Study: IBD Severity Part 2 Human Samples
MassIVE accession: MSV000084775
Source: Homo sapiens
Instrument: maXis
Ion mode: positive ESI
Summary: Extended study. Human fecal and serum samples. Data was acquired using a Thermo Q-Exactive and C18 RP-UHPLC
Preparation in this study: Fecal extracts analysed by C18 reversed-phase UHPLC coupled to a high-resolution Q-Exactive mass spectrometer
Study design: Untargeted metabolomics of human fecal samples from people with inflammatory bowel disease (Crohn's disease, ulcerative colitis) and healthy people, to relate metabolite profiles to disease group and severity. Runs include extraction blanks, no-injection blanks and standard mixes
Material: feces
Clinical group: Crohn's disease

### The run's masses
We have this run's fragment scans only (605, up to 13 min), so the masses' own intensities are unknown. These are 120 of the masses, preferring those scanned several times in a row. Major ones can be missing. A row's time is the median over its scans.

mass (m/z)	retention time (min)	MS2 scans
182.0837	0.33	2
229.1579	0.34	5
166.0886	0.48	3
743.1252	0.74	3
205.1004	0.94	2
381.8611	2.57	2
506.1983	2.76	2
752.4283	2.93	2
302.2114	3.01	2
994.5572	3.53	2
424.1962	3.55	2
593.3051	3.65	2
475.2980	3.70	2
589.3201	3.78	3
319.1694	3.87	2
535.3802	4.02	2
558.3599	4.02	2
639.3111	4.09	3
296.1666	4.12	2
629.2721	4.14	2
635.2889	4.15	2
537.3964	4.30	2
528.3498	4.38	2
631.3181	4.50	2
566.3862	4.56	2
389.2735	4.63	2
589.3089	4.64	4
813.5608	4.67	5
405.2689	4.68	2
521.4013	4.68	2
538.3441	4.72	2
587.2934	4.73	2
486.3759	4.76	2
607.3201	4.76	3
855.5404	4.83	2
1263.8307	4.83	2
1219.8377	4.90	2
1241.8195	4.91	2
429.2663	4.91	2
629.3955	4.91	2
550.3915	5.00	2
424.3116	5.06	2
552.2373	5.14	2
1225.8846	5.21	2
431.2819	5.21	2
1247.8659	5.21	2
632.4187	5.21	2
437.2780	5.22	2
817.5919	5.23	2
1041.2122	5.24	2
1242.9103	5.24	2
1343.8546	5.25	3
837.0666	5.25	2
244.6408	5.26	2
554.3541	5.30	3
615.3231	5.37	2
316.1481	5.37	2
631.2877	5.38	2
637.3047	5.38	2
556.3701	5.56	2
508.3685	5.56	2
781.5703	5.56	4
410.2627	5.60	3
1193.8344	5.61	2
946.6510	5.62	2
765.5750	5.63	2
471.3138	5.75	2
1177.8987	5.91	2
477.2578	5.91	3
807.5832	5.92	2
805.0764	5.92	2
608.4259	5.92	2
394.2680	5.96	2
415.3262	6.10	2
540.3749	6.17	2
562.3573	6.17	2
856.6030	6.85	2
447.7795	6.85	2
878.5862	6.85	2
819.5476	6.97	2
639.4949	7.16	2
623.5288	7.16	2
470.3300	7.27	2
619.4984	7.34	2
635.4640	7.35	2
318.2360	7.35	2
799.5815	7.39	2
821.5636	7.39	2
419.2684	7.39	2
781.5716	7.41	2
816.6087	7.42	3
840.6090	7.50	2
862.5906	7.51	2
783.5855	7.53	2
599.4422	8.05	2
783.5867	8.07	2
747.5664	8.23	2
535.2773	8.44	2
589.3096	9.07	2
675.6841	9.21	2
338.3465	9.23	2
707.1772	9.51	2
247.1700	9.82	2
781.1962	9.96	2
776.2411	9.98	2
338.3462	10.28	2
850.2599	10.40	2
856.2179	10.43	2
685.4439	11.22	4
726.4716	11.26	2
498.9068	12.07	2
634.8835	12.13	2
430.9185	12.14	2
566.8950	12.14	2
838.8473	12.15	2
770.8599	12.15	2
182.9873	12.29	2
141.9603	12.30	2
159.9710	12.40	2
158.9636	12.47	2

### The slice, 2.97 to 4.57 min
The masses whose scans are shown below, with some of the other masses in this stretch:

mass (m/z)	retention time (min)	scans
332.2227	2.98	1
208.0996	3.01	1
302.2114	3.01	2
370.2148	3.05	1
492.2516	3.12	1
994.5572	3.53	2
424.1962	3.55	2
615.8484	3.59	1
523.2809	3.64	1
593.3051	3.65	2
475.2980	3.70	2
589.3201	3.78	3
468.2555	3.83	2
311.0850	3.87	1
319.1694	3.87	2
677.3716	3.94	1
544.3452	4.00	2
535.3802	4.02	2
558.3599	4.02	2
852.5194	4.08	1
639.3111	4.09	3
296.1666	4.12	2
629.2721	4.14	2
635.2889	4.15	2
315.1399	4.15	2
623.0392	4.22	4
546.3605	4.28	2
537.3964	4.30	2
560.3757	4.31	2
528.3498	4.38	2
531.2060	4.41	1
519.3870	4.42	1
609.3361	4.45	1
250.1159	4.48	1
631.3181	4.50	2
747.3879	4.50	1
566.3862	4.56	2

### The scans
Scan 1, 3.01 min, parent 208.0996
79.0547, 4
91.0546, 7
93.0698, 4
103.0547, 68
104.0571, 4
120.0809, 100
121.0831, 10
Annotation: [M+H]+ of C11H13NO3, probably N-acetylphenylalanine, CC(=O)NC(Cc1ccccc1)C(=O)O. Estimated probability 0.89.
Ranked candidates for C11H13NO3 [M+H]+:
  N-acetylphenylalanine, CC(=O)NC(Cc1ccccc1)C(=O)O (0.89)
  something else (0.11)
Annotated peaks:
  120.0809: C8H10N+ phenylalanine immonium
  103.0547: C8H7+
  93.0698: C7H9+ (piece *Cc1ccccc1)
  91.0546: C7H7+ benzyl/tropylium
  79.0547: C6H7+ (piece *c1ccccc1)

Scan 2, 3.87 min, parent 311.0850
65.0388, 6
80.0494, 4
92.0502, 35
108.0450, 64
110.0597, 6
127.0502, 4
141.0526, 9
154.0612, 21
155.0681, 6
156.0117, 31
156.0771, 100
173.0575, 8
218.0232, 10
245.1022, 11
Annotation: [M+H]+ of C12H14N4O4S; best candidate, uncertain: Sulfadimethoxine, COc1cc(NS(=O)(=O)c2ccc(N)cc2)nc(OC)n1. A better scan would help confirm this. Estimated probability 0.63.
Ranked candidates for C12H14N4O4S [M+H]+:
  Sulfadimethoxine, COc1cc(NS(=O)(=O)c2ccc(N)cc2)nc(OC)n1 (0.63)
  Sulfadoxine, COc1ncnc(NS(=O)(=O)c2ccc(N)cc2)c1OC (0.06)
  sulphamoprine, COc1cc(OC)nc(NS(=O)(=O)c2ccc(N)cc2)n1 (0.05)
  something else (0.26)
Annotated peaks:
  245.1022: C12H13N4O2+
  218.0232: C6H8N3O4S+
  156.0117: C6H6NO2S+
  154.0612: C6H8N3O2+
  127.0502: C5H7N2O2+
  110.0597: C6H8NO+
  108.0450: C6H6NO+
  92.0502: C6H6N+
  80.0494: C5H6N+
  65.0388: C5H5+

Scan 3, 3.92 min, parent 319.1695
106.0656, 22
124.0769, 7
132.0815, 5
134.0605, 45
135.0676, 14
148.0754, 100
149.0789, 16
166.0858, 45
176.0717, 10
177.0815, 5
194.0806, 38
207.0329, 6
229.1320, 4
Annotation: Ion C17H23N2O4+, likely [M+H]+ of C17H22N2O4; structure open. Estimated probability 0.87.
Annotated peaks:
  229.1320: C14H17N2O+
  194.0806: C10H12NO3+
  176.0717: C10H10NO2+
  166.0858: C9H12NO2+
  148.0754: C9H10NO+
  134.0605: C8H8NO+
  132.0815: C9H10N+
  124.0769: C7H10NO+
  106.0656: C7H8N+

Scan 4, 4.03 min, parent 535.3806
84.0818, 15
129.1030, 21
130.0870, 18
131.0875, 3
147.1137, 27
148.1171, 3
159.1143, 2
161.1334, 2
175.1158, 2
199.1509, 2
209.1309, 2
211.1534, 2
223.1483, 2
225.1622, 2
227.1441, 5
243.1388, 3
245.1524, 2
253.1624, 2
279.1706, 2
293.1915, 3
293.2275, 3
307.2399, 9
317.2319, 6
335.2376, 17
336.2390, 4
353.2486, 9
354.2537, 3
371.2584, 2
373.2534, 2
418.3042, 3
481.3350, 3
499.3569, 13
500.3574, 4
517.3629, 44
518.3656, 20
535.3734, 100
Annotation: Ion C30H51N2O6+, likely [M+H]+ of C30H50N2O6; structure open. Estimated probability 0.94. Likely class: Steroids and steroid derivatives.
Ranked candidates for C30H50N2O6 [M+H]+:
  CC(CCC(=O)NC(CCCCN)C(=O)O)C1CCC2C3C(=O)CC4CC(O)CCC4(C)C3CC(O)C12C (in silico) (0.18)
  something else (0.82)
Annotated peaks:
  535.3734: precursor
  517.3629: C30H49N2O5+
  481.3350: C30H45N2O3+
  371.2584: C24H35O3+
  335.2376: C17H35O6+
  317.2319: C17H33O5+
  307.2399: C18H31N2O2+
  253.1624: C11H25O6+
  245.1524: C16H21O2+
  243.1388: C16H19O2+
  227.1441: C16H19O+
  225.1622: C17H21+
  223.1483: C17H19+
  209.1309: C16H17+
  161.1334: C12H17+
  159.1143: C12H15+
  147.1137: C6H15N2O2+
  130.0870: C6H12NO2+
  129.1030: C6H13N2O+
  84.0818: C5H10N+

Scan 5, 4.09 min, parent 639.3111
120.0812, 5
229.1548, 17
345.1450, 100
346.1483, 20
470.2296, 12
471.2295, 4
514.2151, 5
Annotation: Ion C33H43N4O9+, likely [M+H]+ of C33H42N4O9; structure open. Estimated probability 0.71. Likely class: Tetrapyrroles and derivatives. A better scan would help confirm this.
Annotated peaks:
  120.0812: C8H10N+

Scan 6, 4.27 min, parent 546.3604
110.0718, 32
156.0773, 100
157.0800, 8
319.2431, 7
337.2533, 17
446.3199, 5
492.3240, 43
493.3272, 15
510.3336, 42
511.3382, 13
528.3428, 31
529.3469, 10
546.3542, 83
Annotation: His-CA, CC(CCC(=O)NC(Cc1cnc[nH]1)C(=O)O)C1CCC2C3C(O)CC4CC(O)CCC4(C)C3CC(O)C12C or a close isomer (C30H47N3O6, [M+H]+). Estimated probability 0.92. Likely class: Steroids and steroid derivatives.
Ranked candidates for C30H47N3O6 [M+H]+:
  His-CA, CC(CCC(=O)NC(Cc1cnc[nH]1)C(=O)O)C1CCC2C3C(O)CC4CC(O)CCC4(C)C3CC(O)C12C (0.27)
  CC(CCC(=O)c1ncc(CC(N)C(=O)O)[nH]1)C1CCC2C3C(O)CC4CC(O)CCC4(C)C3CC(O)C12C (0.06)
  something else (0.67)
Annotated peaks:
  546.3542: precursor
  528.3428: C30H46N3O5+
  510.3336: C30H44N3O4+
  492.3240: C30H42N3O3+
  110.0718: C5H8N3+

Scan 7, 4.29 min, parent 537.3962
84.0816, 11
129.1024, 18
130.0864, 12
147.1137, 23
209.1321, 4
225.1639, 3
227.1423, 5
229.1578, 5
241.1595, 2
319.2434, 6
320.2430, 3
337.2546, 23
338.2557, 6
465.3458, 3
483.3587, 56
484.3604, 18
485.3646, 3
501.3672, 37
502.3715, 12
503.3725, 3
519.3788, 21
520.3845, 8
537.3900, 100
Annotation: Ion C30H53N2O6+, likely [M+H]+ of C30H52N2O6; structure open. Estimated probability 0.99. Likely class: Steroids and steroid derivatives.
Annotated peaks:
  537.3900: precursor
  519.3788: C30H51N2O5+
  501.3672: C30H49N2O4+
  483.3587: C30H47N2O3+
  465.3458: C30H45N2O2+
  337.2546: C17H37O6+
  320.2430: C16H34NO5+
  319.2434: C17H35O5+
  241.1595: C17H21O+
  229.1578: C16H21O+
  227.1423: C16H19O+
  225.1639: C17H21+
  209.1321: C16H17+
  147.1137: C6H15N2O2+
  130.0864: C6H12NO2+
  129.1024: C6H13N2O+
  84.0816: C5H10N+

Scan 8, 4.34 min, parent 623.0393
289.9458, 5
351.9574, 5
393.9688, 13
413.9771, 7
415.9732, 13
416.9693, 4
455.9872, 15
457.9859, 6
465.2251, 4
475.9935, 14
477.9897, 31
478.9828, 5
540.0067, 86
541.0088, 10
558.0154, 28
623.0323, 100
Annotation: Likely inorganic or metal-containing ion. A better scan would help confirm this. Estimated probability 0.74.

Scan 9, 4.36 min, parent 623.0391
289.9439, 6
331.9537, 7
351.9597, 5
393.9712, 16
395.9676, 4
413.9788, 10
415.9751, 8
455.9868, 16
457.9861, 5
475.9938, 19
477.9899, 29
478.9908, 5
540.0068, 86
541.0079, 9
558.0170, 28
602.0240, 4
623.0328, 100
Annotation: Likely inorganic or metal-containing ion. A better scan would help confirm this. Estimated probability 0.77.

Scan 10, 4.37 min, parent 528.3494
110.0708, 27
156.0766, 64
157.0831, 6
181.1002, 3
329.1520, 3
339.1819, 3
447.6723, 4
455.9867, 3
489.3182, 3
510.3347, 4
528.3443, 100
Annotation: Ion formula probably C30H46N3O5+. Another ion of the same compound would help confirm this. Estimated probability 0.56.
Annotated peaks:
  528.3443: precursor
  510.3347: C30H44N3O4+
  181.1002: C14H13+
  156.0766: C6H10N3O2+
  110.0708: C5H8N3+

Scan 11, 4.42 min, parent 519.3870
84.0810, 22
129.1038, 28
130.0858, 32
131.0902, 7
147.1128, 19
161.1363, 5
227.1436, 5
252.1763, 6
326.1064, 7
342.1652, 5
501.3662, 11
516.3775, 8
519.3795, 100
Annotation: Ion C30H51N2O5+, likely [M+H]+ of C30H50N2O5; structure open. Estimated probability 0.76. Likely class: Steroids and steroid derivatives.
Ranked candidates for C30H50N2O5 [M+H]+:
  CC(CCC(=O)NC(CCCCN)C(=O)O)C1CCC2C3C(=O)CC4CC(O)CCC4(C)C3CCC12C (in silico) (0.11)
  CC(CCC(=O)NC(CCCCN)C(=O)O)C12CCC3C4C(O)CC5CC(O)CCC5(C)C4CCC31C2 (0.03)
  something else (0.86)
Annotated peaks:
  519.3795: precursor
  501.3662: C30H49N2O4+
  227.1436: C16H19O+
  147.1128: C6H15N2O2+
  130.0858: C6H12NO2+
  84.0810: C5H10N+

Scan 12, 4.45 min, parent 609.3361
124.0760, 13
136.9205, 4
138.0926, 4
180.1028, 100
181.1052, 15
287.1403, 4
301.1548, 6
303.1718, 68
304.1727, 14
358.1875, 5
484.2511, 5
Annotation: Ion formula probably C33H45N4O7+. A better scan would help confirm this. Estimated probability 0.51.
Annotated peaks:
  180.1028: C10H14NO2+
  124.0760: C7H10NO+

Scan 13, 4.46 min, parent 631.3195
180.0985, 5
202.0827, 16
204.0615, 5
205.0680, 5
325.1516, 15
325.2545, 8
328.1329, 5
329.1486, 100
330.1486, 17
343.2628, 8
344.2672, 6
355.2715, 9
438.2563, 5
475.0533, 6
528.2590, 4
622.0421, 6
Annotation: Ion formula probably C33H44N4NaO7+. Another ion of the same compound would help confirm this. Estimated probability 0.61.

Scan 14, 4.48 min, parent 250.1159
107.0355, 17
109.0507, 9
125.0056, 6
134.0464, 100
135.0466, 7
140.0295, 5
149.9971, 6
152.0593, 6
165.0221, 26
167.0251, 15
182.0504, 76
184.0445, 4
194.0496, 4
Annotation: Ion C11H16N5S+, likely [M+H]+ of C11H15N5S; structure open. Estimated probability 0.96. Likely class: Imidazopyrimidines.
Ranked candidates for C11H15N5S [M+H]+:
  N-(3-methylbut-2-enyl)-2-methylsulfanyl-7H-purin-6-amine, CSc1nc(NCC=C(C)C)c2[nH]cnc2n1 (0.34)
  something else (0.66)
Annotated peaks:
  194.0496: C7H8N5S+
  182.0504: C6H8N5S+
  165.0221: C6H5N4S+
  134.0464: C5H4N5+
  109.0507: C4H5N4+
  107.0355: C4H3N4+

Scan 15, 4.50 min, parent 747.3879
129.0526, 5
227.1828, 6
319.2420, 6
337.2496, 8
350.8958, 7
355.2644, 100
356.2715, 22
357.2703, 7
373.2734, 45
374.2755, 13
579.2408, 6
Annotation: Ion C36H59O16+, likely [M+H]+ of C36H58O16; structure open. A better scan would help confirm this. Estimated probability 0.74.
Ranked candidates for C36H58O16 [M+H]+:
  CC(CCC(=O)O)C1CCC2C3C(O)CC4CC(OC5OC(C(=O)O)C(OC6OC(CO)C(O)C(O)C6O)C(O)C5O)CCC4(C)C3CC(O)C12C (in silico) (0.06)
  CC(CCC(=O)O)C1CCC2C3C(O)CC4CC(OC5OC(C(=O)O)C(O)C(OC6OC(CO)C(O)C(O)C6O)C5O)CCC4(C)C3CC(O)C12C (in silico) (0.05)
  something else (0.89)
Annotated peaks:
  373.2734: C24H37O3+
  355.2644: C24H35O2+
  337.2496: C24H33O+
  319.2420: C24H31+
  129.0526: C6H9O3+

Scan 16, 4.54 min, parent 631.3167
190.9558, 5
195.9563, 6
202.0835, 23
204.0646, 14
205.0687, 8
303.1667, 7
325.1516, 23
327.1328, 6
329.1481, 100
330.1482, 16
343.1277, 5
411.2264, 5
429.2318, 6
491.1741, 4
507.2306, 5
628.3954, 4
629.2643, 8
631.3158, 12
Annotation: Ion formula probably C33H44N4NaO7+. Estimated probability 0.51.
Ranked candidates for C33H44N4O7 [M+Na]+:
  CCC1=C(C)C(Cc2[nH]c(Cc3[nH]c(CC4NC(=O)C(C)=C4CCO)c(C)c3CCC(=O)O)c(CCC(=O)O)c2C)NC1=O (0.25)
  something else (0.75)
Annotated peaks:
  204.0646: C11H10NO3+

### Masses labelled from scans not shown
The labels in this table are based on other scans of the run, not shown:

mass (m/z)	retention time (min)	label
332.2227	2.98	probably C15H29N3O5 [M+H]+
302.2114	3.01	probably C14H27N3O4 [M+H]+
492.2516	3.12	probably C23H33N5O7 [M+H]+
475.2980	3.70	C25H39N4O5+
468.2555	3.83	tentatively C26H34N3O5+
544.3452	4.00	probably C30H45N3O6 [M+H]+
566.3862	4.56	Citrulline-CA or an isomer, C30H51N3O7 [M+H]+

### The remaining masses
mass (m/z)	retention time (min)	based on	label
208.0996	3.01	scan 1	likely N-acetylphenylalanine, C11H13NO3 [M+H]+
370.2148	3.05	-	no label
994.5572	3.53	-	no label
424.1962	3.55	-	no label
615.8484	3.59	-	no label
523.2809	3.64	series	probably an ethoxylated polymer, one of a series 44.026 Da apart in neutral mass
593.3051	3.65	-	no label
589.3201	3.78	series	probably an ethoxylated polymer, one of a series 44.026 Da apart in neutral mass
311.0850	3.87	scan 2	tentatively Sulfadimethoxine, C12H14N4O4S [M+H]+, often an added standard
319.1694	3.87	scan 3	probably C17H22N2O4 [M+H]+
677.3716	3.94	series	probably an ethoxylated polymer, one of a series 44.026 Da apart in neutral mass
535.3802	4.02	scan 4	probably C30H50N2O6 [M+H]+
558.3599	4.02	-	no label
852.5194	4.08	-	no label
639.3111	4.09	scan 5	probably C33H42N4O9 [M+H]+
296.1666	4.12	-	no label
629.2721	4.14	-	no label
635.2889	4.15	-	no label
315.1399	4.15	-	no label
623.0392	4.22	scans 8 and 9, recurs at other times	probably an inorganic or metal-containing ion (perhaps background, or a peak's tail)
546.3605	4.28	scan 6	His-CA or an isomer, C30H47N3O6 [M+H]+
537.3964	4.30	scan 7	probably C30H52N2O6 [M+H]+
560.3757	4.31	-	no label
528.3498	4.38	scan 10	tentatively C30H46N3O5+
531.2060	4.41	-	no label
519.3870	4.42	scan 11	probably C30H50N2O5 [M+H]+
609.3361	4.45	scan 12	tentatively C33H45N4O7+
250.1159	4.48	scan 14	probably C11H15N5S [M+H]+
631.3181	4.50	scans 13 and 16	tentatively C33H44N4NaO7+
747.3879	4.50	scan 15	probably C36H58O16 [M+H]+